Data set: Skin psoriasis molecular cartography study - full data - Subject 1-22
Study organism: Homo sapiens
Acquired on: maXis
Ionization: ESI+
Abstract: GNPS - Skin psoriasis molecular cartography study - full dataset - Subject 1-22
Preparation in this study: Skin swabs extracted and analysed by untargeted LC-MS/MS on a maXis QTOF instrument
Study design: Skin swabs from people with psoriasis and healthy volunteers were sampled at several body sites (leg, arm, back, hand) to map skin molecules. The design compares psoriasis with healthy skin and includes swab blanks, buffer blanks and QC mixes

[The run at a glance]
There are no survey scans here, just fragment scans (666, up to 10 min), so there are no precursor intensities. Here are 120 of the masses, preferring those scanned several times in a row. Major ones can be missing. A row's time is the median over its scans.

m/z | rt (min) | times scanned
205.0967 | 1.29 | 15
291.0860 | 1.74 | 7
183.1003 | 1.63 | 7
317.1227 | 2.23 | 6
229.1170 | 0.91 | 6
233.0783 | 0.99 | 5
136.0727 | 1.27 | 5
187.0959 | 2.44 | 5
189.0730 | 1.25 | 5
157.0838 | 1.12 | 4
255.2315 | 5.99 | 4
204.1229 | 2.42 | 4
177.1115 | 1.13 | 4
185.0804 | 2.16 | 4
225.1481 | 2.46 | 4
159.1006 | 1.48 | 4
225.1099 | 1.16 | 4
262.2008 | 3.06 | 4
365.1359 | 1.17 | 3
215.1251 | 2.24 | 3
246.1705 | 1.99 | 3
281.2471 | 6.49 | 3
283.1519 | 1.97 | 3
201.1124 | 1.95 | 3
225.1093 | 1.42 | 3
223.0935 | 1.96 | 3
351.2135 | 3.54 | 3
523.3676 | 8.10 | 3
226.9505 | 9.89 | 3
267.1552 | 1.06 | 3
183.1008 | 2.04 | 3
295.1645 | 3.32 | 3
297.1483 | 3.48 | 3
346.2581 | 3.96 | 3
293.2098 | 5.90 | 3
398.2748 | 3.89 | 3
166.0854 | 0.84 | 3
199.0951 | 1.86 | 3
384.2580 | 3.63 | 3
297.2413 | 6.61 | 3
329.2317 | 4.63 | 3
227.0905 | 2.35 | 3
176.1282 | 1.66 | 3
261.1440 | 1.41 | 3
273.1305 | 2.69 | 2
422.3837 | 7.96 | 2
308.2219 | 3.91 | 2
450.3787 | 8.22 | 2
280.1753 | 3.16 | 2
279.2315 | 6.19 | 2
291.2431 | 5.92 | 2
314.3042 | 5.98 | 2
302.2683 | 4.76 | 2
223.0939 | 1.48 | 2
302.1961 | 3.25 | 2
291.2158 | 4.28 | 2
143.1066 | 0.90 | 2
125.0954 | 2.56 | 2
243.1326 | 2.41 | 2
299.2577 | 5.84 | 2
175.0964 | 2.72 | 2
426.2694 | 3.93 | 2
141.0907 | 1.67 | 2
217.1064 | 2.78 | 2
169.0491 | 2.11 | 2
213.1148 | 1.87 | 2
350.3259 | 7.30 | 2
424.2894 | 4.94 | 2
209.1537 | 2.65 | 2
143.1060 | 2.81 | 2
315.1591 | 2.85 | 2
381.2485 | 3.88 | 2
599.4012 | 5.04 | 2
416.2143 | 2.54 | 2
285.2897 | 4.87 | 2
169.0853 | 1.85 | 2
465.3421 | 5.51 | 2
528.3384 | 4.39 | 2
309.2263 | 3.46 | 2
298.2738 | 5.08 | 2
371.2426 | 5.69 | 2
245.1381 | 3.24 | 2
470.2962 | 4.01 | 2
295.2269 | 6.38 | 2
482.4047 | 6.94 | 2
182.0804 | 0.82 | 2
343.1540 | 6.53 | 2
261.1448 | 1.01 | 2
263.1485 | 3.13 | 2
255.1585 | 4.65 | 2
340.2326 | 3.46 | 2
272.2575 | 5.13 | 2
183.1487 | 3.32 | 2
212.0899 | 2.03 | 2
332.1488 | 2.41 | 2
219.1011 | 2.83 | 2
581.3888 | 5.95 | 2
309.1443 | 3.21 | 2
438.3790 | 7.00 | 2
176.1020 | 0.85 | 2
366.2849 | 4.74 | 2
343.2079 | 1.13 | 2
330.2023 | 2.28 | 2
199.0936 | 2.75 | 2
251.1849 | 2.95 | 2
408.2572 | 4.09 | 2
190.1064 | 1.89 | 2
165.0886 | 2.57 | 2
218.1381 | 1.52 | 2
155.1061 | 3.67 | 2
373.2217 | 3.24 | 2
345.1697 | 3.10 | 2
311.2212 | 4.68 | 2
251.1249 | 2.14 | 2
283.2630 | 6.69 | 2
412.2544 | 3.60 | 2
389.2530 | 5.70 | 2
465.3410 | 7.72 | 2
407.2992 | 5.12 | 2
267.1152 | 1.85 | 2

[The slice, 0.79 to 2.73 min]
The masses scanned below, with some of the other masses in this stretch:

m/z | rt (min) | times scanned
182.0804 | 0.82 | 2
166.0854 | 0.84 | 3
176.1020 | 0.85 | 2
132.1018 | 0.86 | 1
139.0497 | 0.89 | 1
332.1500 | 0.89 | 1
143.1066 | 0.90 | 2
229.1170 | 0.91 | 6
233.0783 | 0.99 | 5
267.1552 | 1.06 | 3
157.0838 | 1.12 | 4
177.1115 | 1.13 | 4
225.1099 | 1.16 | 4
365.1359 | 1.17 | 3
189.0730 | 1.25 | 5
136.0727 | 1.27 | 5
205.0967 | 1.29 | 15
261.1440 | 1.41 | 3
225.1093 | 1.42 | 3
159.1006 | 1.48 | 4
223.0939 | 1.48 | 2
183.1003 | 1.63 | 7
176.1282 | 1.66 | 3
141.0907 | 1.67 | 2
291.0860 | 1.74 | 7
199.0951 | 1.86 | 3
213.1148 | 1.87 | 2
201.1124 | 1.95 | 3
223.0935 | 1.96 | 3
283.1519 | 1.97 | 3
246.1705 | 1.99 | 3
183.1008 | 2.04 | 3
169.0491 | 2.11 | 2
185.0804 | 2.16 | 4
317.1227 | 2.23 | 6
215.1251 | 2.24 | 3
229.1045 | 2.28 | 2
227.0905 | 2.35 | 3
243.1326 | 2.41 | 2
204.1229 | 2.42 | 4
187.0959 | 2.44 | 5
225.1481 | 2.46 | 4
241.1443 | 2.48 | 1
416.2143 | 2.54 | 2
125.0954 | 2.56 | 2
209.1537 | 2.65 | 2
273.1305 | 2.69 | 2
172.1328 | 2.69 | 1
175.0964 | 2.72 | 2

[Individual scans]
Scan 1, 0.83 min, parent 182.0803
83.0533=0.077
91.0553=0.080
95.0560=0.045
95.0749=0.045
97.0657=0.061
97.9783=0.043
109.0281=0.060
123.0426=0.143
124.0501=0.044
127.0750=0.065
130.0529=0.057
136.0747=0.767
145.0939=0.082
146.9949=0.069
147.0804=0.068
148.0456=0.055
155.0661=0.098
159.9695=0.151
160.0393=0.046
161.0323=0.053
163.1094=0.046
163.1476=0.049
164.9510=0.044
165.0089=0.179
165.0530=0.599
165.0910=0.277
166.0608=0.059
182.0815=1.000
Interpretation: Ion C9H12NO3+, likely [M+H]+ of C9H11NO3; structure open.

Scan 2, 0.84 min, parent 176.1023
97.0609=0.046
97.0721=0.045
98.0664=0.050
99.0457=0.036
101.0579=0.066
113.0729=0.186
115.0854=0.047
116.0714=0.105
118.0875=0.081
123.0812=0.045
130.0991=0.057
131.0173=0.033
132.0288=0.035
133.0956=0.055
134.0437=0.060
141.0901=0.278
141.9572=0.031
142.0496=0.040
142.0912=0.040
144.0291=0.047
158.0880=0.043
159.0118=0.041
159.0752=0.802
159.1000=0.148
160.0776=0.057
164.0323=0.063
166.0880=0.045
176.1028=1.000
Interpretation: Ion C6H14N3O3+, likely [M+H]+ of C6H13N3O3; structure open. This scan alone may not settle the call. (p = 0.92).
Candidates for C6H13N3O3 [M+H]+, with the chance of each: Citrulline, NC(=O)NCCCC(N)C(=O)O 0.32; 5-amino-2-hydrazinyl-3-methyl-5-oxopentanoic acid, CC(CC(N)=O)C(NN)C(=O)O 0.05; something else 0.63
Peak assignments: 115.0854: C5H11N2O+ (loss of CH3NO2); 116.0714: C5H10NO2+ (loss of CH4N2O); 159.0752: C6H11N2O3+ (loss of NH3); 176.1028: precursor

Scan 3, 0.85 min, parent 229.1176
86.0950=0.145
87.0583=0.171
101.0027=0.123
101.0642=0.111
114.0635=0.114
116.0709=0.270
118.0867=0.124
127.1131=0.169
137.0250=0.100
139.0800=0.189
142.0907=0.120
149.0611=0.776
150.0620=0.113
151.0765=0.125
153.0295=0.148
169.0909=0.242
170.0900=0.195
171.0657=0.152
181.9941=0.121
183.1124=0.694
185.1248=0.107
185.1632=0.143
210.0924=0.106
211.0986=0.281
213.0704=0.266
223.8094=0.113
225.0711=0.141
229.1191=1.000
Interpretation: Ion formula probably C10H17N2O4+.

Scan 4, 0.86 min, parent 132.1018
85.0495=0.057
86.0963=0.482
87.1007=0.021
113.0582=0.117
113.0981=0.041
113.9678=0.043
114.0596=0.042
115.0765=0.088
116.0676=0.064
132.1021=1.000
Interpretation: Ion C6H14NO2+, likely [M+H]+ of C6H13NO2; structure open. (p = 0.73). Likely class: Carboxylic acids and derivatives.
Candidates for C6H13NO2 [M+H]+, with the chance of each: Leucine, CC(C)CC(N)C(=O)O 0.18; Isoleucine, CCC(C)C(N)C(=O)O 0.04; something else 0.78
Peak assignments: 86.0963: C5H12N+ (loss of CH2O2); 115.0765: C6H11O2+ (loss of NH3); 132.1021: precursor

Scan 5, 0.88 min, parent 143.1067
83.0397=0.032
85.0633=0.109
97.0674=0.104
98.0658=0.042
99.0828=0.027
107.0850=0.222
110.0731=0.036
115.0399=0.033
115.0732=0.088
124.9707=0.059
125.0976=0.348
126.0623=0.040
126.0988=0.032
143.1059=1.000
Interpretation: The ion is C8H15O2+. This scan alone may not settle the call.

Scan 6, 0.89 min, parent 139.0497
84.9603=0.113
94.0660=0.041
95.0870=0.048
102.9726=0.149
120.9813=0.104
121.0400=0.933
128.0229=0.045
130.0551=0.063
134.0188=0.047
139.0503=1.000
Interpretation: Ion C6H7N2O2+, likely [M+H]+ of C6H6N2O2; structure open. This scan alone may not settle the call. (p = 0.88).
Candidates for C6H6N2O2 [M+H]+, with the chance of each: Urocanic acid, O=C(O)C=Cc1cnc[nH]1 0.39; 2-aminonicotinic acid, Nc1ncccc1C(=O)O 0.08; 4-aminonicotinic acid, Nc1ccncc1C(=O)O 0.04; something else 0.49
Peak assignments: 121.0400: C6H5N2O+ (loss of H2O); 139.0503: precursor

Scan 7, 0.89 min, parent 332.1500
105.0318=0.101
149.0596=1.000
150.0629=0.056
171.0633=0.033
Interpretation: [M+NH4]+ of C18H18O5, probably Diethylene glycol dibenzoate, O=C(OCCOCCOC(=O)c1ccccc1)c1ccccc1. This scan alone may not settle the call. (p = 0.73).
Candidates for C18H18O5 [M+NH4]+, with the chance of each: Diethylene glycol dibenzoate, O=C(OCCOCCOC(=O)c1ccccc1)c1ccccc1 0.73; something else 0.27
Peak assignments: 149.0596: C9H9O2+ (piece *CCOC(=O)c1ccccc1)

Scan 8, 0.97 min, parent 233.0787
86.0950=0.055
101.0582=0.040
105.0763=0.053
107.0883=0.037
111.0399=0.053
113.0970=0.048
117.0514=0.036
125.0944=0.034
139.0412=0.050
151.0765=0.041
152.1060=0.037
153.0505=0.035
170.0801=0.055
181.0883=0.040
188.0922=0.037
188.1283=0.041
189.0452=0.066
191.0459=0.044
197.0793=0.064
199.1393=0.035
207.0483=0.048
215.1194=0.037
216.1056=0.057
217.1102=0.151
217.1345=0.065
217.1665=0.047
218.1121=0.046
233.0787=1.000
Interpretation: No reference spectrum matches. No confident formula. Small ions: 151.0765 C9H11O2+, 113.0970 C7H13O+.

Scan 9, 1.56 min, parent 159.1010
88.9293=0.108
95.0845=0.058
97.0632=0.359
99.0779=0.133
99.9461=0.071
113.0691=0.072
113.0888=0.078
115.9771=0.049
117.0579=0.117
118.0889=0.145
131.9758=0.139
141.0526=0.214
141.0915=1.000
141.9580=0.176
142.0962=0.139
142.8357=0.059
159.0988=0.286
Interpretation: The ion is C8H15O3+. This scan alone may not settle the call.

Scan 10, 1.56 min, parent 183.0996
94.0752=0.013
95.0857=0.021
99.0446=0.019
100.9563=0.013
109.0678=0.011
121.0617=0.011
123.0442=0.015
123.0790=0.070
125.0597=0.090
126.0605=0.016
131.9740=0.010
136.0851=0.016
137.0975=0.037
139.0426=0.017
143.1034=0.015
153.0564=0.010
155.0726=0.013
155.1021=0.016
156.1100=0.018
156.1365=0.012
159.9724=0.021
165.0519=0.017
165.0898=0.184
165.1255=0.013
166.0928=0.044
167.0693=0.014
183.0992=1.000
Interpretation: Ion formula probably C6H11N6O+. This scan alone may not settle the call.

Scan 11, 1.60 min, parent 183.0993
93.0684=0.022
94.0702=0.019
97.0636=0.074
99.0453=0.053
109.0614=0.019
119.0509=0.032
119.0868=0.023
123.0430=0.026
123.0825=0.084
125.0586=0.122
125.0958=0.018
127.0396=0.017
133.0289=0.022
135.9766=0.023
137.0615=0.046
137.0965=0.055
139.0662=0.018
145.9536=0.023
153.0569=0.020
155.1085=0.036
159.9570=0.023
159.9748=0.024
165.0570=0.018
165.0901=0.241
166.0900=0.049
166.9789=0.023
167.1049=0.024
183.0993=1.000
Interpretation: Ion formula probably C6H11N6O+.

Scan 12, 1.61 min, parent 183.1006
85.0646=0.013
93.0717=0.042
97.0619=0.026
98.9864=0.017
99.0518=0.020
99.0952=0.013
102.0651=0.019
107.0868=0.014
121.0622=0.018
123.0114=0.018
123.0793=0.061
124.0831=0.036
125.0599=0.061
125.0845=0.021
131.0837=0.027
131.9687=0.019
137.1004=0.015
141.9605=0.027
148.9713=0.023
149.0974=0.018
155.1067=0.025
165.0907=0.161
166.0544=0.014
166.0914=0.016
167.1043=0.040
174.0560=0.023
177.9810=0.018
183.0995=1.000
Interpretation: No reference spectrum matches. Formula candidates: C10H15O3+ 0.67. If right, neutral C10H14O3, [M+H]+. Assuming C10H15O3+: fragment formulas: 165.0907 C10H13O2+, 155.1067 C9H15O2+, 125.0599 C7H9O2+, 123.0793 C8H11O+, 85.0646 C5H9O+. Losses from the precursor: H2O to 165.0907, CO to 155.1067, C2H4O2 to 123.0793.

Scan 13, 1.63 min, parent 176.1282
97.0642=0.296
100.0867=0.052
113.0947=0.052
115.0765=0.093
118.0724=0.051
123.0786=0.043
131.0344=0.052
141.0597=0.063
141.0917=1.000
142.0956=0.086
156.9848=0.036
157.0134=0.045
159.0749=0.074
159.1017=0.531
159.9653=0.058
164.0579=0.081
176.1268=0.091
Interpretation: Ion C8H18NO3+, likely [M+NH4]+ of C8H14O3; structure open. This scan alone may not settle the call. (p = 0.81).
Peak assignments: 97.0642: C6H9O+; 141.0917: C8H13O2+ (loss of H2O + NH3); 159.1017: C8H15O3+ (loss of NH3); 176.1268: precursor

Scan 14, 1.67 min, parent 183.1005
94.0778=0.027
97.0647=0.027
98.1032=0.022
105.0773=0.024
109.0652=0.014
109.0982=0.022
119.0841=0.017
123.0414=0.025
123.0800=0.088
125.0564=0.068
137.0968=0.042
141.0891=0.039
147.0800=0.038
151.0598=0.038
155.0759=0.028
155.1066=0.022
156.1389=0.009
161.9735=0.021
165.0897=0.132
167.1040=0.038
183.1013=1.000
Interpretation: The ion is C10H15O3+. This scan alone may not settle the call. (p = 0.93).
Peak assignments: 97.0647: C6H9O+ (loss of C4H6O2); 109.0652: C7H9O+ (loss of C3H6O2); 123.0800: C8H11O+ (loss of C2H4O2); 137.0968: C9H13O+ (loss of CH2O2); 147.0800: C10H11O+ (loss of 2 H2O); 155.1066: C9H15O2+ (loss of CO); 165.0897: C10H13O2+ (loss of H2O); 183.1013: precursor

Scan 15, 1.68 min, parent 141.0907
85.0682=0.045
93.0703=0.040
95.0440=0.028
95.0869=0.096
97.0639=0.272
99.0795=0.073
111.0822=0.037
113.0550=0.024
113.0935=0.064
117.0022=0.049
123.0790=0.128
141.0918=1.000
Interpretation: Comes out with scan 13, and together they fit one molecule, C8H14O3, as [M+NH4]+ there and [M+H-H2O]+ here. The ion is then C8H13O2+.

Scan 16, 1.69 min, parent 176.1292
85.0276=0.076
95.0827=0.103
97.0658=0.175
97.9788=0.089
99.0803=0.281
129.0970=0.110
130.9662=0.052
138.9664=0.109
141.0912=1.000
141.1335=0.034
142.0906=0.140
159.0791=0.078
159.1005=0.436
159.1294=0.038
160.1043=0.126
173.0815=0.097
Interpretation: Ion C8H18NO3+, likely [M+NH4]+ of C8H14O3; structure open. This scan alone may not settle the call. (p = 0.77).
Peak assignments: 85.0276: C4H5O2+; 97.0658: C6H9O+; 99.0803: C6H11O+ (loss of C2H7NO2); 141.0912: C8H13O2+ (loss of H2O + NH3); 159.1005: C8H15O3+ (loss of NH3)

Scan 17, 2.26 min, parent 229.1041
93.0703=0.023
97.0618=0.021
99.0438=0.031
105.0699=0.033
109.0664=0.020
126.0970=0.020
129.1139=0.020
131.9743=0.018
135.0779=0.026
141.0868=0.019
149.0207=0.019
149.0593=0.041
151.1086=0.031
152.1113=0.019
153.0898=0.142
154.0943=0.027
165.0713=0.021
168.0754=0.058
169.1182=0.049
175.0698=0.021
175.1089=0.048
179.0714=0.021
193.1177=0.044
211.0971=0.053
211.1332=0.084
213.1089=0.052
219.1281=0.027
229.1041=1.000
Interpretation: Ion formula probably C9H18NaO5+.

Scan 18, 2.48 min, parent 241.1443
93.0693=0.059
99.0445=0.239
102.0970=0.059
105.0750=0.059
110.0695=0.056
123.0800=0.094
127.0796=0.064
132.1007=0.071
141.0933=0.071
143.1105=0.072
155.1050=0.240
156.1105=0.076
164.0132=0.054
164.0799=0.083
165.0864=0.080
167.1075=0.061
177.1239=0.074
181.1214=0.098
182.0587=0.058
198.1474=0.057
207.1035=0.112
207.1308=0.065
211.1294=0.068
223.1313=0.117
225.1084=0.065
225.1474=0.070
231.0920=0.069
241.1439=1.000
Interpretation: Ion formula probably C13H21O4+.

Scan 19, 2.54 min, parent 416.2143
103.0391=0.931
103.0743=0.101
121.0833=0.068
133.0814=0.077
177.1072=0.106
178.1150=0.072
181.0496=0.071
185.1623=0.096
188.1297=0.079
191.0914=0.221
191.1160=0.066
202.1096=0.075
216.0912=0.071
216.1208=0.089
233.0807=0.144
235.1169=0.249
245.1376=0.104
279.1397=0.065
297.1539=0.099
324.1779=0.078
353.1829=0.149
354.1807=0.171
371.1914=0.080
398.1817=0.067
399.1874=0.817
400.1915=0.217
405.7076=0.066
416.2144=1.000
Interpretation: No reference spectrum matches. No confident formula. Losses from the precursor: NH3 to 399.1874. Small ions: 103.0391 C4H7O3+.

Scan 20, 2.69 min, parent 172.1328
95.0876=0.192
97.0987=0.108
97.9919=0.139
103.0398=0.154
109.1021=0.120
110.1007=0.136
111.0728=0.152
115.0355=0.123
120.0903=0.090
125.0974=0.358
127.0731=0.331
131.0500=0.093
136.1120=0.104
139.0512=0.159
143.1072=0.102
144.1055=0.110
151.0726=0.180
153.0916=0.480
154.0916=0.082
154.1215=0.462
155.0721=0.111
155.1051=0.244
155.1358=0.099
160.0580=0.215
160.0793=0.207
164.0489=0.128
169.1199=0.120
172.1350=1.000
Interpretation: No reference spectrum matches. No confident formula. Losses from the precursor: NH3 to 155.1051, H2O to 154.1215, 2 H2O to 136.1120. Small ions: 143.1072 C8H15O2+, 109.1021 C8H13+.

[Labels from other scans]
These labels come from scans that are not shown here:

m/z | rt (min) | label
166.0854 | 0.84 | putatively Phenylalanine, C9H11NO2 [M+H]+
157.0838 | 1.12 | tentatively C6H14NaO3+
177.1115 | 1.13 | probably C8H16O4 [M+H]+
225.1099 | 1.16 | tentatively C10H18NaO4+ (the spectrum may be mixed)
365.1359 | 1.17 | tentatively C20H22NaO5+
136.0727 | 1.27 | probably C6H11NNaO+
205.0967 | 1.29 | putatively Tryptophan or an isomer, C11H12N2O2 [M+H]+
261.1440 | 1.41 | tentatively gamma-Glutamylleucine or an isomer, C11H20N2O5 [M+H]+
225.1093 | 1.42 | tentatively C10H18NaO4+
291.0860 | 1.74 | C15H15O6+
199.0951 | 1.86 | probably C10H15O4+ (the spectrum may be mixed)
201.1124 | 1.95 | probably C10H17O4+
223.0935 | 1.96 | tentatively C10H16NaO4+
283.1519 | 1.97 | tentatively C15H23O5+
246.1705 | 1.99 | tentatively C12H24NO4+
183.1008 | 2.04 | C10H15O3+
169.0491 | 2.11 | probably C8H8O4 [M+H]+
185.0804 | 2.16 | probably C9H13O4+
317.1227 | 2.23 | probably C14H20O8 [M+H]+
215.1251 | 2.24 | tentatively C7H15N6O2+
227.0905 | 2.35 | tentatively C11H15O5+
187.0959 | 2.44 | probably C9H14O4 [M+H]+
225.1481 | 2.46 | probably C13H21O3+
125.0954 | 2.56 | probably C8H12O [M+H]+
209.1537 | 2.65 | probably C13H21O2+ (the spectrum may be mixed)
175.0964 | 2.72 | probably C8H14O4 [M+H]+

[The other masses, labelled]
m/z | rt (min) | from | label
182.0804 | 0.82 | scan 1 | probably C9H11NO3 [M+H]+
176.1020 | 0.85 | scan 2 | probably C6H13N3O3 [M+H]+
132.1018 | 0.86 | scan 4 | probably C6H13NO2 [M+H]+
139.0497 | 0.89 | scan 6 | probably C6H6N2O2 [M+H]+
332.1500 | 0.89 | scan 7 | likely Diethylene glycol dibenzoate, C18H18O5 [M+NH4]+, usually a lab contaminant
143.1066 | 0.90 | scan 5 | probably C8H15O2+
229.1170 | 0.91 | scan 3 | tentatively C10H17N2O4+
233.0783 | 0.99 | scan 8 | unlabelled
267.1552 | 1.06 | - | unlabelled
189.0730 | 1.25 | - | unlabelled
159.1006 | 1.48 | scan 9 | probably C8H15O3+
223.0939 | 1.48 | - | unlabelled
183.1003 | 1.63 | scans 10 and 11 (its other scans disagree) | tentatively C6H11N6O+
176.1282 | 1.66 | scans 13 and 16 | probably C8H14O3 [M+NH4]+
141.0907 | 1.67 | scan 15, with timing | probably [M+H-H2O]+ of the molecule that gives 176.1282 (C8H14O3)
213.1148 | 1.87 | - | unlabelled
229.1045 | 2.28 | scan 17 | tentatively C9H18NaO5+
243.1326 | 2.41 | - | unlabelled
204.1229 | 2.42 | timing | probably [M+NH4]+ of the molecule that gives 187.0959 (C9H14O4)
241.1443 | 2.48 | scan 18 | tentatively C13H21O4+
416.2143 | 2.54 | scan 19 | unlabelled
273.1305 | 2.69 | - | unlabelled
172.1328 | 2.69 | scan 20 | unlabelled

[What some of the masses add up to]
- At 1.66 min, 2 masses probably come from one molecule, C8H14O3: 176.1282 [M+NH4]+ and 141.0907 [M+H-H2O]+.
- At 2.44 min, 2 masses probably come from one molecule, C9H14O4: 187.0959 [M+H]+ and 204.1229 [M+NH4]+.